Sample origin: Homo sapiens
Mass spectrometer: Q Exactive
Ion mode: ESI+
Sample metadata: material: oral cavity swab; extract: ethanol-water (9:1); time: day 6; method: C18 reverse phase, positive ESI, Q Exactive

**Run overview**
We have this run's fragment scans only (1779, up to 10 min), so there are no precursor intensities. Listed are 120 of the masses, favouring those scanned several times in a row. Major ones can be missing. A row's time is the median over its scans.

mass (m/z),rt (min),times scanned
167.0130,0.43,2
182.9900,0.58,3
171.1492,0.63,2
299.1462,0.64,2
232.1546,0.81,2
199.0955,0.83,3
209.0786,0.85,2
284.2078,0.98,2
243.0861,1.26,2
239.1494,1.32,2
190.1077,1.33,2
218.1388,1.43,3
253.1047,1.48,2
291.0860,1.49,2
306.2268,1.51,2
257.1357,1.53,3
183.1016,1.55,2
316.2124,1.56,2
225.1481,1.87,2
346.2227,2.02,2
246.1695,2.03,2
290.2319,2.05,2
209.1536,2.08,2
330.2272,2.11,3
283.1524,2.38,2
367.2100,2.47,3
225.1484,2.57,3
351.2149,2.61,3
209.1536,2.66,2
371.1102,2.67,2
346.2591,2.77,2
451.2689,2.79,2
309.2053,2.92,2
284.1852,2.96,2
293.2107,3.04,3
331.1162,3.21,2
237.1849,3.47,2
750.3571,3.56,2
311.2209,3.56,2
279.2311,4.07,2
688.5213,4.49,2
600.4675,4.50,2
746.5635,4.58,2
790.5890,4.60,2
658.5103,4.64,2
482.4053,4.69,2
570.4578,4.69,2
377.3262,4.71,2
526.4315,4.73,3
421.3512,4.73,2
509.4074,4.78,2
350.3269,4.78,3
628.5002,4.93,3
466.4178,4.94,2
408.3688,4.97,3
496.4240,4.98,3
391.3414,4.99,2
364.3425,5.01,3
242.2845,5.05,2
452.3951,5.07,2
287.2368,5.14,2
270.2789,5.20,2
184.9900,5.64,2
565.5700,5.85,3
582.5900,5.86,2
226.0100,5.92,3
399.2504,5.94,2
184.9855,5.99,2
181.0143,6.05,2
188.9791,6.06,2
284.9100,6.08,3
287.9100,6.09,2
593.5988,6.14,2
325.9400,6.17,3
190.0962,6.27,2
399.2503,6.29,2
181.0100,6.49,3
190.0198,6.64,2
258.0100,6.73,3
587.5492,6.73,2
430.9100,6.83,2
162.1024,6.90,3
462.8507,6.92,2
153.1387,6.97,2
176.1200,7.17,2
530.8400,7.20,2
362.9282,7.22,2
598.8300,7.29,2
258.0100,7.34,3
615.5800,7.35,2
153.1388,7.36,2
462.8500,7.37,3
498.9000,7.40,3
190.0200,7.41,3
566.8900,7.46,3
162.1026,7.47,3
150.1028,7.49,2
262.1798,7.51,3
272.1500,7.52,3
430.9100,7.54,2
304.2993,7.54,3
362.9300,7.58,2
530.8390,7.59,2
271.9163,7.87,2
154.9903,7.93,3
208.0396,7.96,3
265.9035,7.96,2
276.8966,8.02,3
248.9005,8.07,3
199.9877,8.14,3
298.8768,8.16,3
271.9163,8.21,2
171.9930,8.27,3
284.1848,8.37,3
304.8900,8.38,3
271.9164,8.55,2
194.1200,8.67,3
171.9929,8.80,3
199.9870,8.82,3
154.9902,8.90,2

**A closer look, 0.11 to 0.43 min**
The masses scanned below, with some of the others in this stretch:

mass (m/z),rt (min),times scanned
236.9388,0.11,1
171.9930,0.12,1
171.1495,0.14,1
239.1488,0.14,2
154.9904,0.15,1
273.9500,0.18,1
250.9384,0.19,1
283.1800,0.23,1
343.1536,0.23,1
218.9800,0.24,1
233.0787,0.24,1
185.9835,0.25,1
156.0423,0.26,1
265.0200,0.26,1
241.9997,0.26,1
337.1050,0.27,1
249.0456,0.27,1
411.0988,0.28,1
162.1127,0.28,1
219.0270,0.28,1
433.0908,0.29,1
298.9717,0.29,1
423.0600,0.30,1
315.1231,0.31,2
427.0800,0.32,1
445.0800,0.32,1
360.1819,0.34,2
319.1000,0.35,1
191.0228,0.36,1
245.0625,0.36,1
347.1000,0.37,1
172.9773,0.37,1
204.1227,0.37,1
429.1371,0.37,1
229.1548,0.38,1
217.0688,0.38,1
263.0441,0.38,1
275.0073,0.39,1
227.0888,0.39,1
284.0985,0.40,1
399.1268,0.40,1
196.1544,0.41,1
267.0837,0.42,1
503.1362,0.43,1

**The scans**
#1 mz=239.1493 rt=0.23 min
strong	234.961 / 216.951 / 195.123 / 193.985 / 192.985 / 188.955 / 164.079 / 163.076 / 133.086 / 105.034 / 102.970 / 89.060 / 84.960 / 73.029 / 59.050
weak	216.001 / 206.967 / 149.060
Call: Ion formula probably C10H23O6+. May be an in-source fragment. Some main peaks are unassigned, so the spectrum may be mixed.

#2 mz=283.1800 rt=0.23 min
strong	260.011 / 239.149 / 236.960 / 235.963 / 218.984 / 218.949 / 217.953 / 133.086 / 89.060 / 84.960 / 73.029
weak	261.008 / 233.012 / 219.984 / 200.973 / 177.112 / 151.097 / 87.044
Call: By mass alone: 89.060 C4H9O2+, 73.029 C3H5O2+.

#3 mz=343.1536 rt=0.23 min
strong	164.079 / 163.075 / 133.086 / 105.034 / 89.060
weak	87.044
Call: Tentatively Di(propylene glycol) dibenzoate, CC(COCC(C)OC(=O)c1ccccc1)OC(=O)c1ccccc1 (C20H22O5, [M+H]+). Estimated probability 0.59. Class: Benzene and substituted derivatives.
Chance of each structure for C20H22O5 [M+H]+:
- 0.59 Di(propylene glycol) dibenzoate, CC(COCC(C)OC(=O)c1ccccc1)OC(=O)c1ccccc1
- 0.11 2-(2-benzoyloxypropoxy)propyl benzoate, CC(COC(=O)c1ccccc1)OCC(C)OC(=O)c1ccccc1
- 0.10 3-(3-benzoyloxypropoxy)propyl benzoate, O=C(OCCCOCCCOC(=O)c1ccccc1)c1ccccc1
- 0.09 2-(1-benzoyloxypropan-2-yloxy)propyl benzoate, CC(COC(=O)c1ccccc1)OC(C)COC(=O)c1ccccc1
- 0.11 not listed
Peaks:
- 87.044 C4H7O2+
- 105.034 C7H5O+
- 163.075 C10H11O2+

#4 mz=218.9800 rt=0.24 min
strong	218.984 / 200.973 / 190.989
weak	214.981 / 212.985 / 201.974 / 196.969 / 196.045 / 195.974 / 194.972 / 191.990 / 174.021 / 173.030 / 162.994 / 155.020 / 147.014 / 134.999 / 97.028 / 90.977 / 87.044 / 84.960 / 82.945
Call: Reads as inorganic or metal-containing ion. This scan alone may not settle the call. Estimated probability 0.78.

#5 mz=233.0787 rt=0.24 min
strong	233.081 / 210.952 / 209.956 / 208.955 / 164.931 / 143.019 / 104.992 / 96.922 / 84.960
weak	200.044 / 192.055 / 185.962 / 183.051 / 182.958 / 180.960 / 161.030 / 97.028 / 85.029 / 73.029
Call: Ion formula probably C11H14NaO4+. This scan alone may not settle the call. Some main peaks are unassigned, so the spectrum may be mixed.

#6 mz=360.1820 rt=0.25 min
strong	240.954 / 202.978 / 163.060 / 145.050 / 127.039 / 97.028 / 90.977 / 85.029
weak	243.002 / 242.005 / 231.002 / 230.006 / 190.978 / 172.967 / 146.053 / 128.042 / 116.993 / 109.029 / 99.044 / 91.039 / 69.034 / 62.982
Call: [M+NH4]+ of C20H22O5; a weak lead is Di(propylene glycol) dibenzoate, CC(COCC(C)OC(=O)c1ccccc1)OC(=O)c1ccccc1 or something close to it. Estimated probability 0.61. Class: Benzene and substituted derivatives. This scan alone may not settle the call.
Chance of each structure for C20H22O5 [M+NH4]+:
- 0.29 Di(propylene glycol) dibenzoate, CC(COCC(C)OC(=O)c1ccccc1)OC(=O)c1ccccc1
- 0.15 2-(2-benzoyloxypropoxy)propyl benzoate, CC(COC(=O)c1ccccc1)OCC(C)OC(=O)c1ccccc1
- 0.08 2-(1-benzoyloxypropan-2-yloxy)propyl benzoate, CC(COC(=O)c1ccccc1)OC(C)COC(=O)c1ccccc1
- 0.04 3-(3-benzoyloxypropoxy)propyl benzoate, O=C(OCCCOCCCOC(=O)c1ccccc1)c1ccccc1
- 0.44 not listed
Peaks:
- 69.034 C4H5O+
- 85.029 C4H5O2+
- 91.039 C3H7O3+
- 97.028 C5H5O2+
- 99.044 C5H7O2+
- 109.029 C6H5O2+
- 127.039 C6H7O3+
- 145.050 C6H9O4+
- 163.060 C6H11O5+

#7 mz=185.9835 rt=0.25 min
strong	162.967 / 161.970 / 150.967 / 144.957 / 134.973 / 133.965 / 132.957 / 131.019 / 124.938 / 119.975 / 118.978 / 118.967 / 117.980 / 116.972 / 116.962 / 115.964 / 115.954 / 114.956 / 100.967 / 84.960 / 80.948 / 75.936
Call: Reads as inorganic or metal-containing ion. This scan alone may not settle the call. Estimated probability 0.78.

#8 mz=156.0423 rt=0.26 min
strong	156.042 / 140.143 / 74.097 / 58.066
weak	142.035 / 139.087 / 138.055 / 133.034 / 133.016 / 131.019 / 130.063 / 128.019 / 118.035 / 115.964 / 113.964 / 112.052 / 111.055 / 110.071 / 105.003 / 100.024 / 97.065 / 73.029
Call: Neutral losses: CO2 to 112.052, H3PO4 to 58.066. By mass alone: 73.029 C3H5O2+, 58.066 C3H8N+.

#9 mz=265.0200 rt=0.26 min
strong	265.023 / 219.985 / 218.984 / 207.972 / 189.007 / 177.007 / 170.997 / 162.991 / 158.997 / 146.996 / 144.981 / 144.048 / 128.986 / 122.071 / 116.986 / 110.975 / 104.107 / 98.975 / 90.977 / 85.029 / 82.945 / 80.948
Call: By mass alone: 85.029 C4H5O2+.

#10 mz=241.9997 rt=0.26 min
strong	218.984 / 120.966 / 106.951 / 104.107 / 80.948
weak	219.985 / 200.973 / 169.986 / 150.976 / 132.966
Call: Reads as inorganic or metal-containing ion. Estimated probability 0.80.

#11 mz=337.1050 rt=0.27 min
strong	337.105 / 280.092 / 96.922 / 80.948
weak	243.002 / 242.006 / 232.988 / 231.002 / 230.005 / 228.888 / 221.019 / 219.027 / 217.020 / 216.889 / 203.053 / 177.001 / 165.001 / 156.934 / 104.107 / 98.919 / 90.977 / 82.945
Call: Ion formula probably C18H18NaO5+. This ion alone may not settle the call.

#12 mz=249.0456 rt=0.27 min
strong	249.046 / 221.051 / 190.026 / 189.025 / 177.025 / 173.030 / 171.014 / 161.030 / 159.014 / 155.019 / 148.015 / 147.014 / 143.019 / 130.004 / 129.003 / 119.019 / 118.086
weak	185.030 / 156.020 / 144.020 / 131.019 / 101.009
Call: Neutral losses: CO to 221.051, C2H4O2 to 189.025. Formula candidates: C12H7F2N2O2+ 0.59. The first would be C12H6F2N2O2 as [M+H]+. Under C12H7F2N2O2+: assigned product ions: 221.051 C11H7F2N2O+, 177.025 C9H3F2N2+.

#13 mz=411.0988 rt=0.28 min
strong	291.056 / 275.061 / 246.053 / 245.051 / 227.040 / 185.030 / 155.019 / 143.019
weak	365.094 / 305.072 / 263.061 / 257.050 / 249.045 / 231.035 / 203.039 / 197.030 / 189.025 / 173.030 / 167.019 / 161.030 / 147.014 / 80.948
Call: Formula candidates: C12H19N4O12+ 0.19.

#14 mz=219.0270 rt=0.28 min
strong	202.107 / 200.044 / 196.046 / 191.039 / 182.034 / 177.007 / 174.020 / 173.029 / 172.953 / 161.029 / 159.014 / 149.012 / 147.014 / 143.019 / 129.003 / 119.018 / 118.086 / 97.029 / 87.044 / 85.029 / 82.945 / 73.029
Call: Ion formula probably C6H12KO6+. This scan alone may not settle the call. Some main peaks are unassigned, so the spectrum may be mixed.

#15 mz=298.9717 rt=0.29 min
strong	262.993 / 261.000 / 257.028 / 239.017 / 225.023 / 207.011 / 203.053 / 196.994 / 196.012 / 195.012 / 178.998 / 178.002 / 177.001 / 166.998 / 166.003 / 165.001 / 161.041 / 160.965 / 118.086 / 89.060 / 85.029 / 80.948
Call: By mass alone: 89.060 C4H9O2+, 85.029 C4H5O2+.

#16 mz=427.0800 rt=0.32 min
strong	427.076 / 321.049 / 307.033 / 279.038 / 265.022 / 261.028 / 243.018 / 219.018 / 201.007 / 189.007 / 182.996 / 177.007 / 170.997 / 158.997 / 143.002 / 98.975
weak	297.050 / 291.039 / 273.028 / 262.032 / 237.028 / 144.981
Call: Formula candidates: C17H19N2O9S+ 0.44.

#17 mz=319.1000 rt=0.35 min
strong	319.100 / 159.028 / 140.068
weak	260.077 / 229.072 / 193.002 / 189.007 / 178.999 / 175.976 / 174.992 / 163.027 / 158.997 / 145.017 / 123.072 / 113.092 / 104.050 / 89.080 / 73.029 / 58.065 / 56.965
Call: Ion formula probably C11H20NaO9+. This scan alone may not settle the call.

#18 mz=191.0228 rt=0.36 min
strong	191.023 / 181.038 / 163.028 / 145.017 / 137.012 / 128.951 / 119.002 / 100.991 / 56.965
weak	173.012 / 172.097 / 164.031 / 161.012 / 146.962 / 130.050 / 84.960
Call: Reads as calcium adduct ion (CaC5H11O5+). Estimated probability 0.58.

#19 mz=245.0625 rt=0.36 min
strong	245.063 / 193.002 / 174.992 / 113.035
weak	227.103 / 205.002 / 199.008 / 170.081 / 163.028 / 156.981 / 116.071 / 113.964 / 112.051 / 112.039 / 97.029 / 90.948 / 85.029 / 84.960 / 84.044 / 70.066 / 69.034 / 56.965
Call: Ion formula probably C8H14NaO7+. This scan alone may not settle the call. Some main peaks are unassigned, so the spectrum may be mixed.

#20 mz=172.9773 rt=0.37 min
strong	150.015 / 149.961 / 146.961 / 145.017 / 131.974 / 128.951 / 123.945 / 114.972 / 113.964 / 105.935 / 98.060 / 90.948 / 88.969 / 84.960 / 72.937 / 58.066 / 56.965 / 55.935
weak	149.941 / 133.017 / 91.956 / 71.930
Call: Reads as inorganic or metal-containing ion. Estimated probability 0.80.

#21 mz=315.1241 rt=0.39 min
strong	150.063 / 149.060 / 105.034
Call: Likely Diethylene glycol dibenzoate, O=C(OCCOCCOC(=O)c1ccccc1)c1ccccc1 (C18H18O5, [M+H]+). Estimated probability 0.84.
Chance of each structure for C18H18O5 [M+H]+:
- 0.84 Diethylene glycol dibenzoate, O=C(OCCOCCOC(=O)c1ccccc1)c1ccccc1
- 0.16 not listed
Peaks:
- 105.034 C7H5O+ benzoyl
- 149.060 C9H9O2+ (*CCOC(=O)c1ccccc1)

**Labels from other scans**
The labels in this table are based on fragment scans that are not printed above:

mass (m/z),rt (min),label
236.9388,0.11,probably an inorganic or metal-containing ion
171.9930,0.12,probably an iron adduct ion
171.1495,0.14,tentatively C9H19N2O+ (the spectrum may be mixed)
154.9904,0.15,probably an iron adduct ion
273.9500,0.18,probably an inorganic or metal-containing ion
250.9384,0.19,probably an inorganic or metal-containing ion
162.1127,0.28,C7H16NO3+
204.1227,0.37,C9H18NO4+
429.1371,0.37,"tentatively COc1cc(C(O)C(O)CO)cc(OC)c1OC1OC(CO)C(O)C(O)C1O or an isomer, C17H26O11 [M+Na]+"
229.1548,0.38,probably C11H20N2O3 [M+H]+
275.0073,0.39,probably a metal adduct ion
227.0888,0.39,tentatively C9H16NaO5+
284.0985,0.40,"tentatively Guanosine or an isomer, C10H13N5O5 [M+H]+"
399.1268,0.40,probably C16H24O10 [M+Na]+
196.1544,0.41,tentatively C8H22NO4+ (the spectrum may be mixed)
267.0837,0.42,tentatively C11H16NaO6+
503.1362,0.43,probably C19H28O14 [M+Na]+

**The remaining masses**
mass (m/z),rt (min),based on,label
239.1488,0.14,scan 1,tentatively C10H23O6+ (the spectrum may be mixed)
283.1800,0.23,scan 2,not assigned
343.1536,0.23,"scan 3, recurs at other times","tentatively Di(propylene glycol) dibenzoate, C20H22O5 [M+H]+, usually a lab contaminant (perhaps background, or a peak's tail)"
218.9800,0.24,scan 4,probably an inorganic or metal-containing ion
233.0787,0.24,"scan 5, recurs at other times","tentatively C11H14NaO4+ (the spectrum may be mixed) (perhaps background, or a peak's tail)"
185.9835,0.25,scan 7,probably an inorganic or metal-containing ion
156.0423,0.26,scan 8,not assigned
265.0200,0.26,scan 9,not assigned
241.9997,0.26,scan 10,probably an inorganic or metal-containing ion
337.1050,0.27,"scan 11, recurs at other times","tentatively C18H18NaO5+ (perhaps background, or a peak's tail)"
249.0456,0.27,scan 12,not assigned
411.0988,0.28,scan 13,not assigned
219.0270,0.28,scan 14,tentatively C6H12KO6+ (the spectrum may be mixed)
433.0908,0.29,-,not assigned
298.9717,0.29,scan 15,not assigned
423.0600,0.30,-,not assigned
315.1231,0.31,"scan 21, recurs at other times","likely Diethylene glycol dibenzoate, C18H18O5 [M+H]+, usually a lab contaminant (perhaps background, or a peak's tail)"
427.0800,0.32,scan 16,not assigned
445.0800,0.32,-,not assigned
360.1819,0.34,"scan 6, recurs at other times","tentatively Di(propylene glycol) dibenzoate or an isomer, C20H22O5 [M+NH4]+, usually a lab contaminant (perhaps background, or a peak's tail)"
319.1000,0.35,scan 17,tentatively C11H20NaO9+
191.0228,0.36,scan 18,probably a calcium adduct ion
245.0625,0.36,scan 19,tentatively C8H14NaO7+ (the spectrum may be mixed)
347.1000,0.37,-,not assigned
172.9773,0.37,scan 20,probably an inorganic or metal-containing ion
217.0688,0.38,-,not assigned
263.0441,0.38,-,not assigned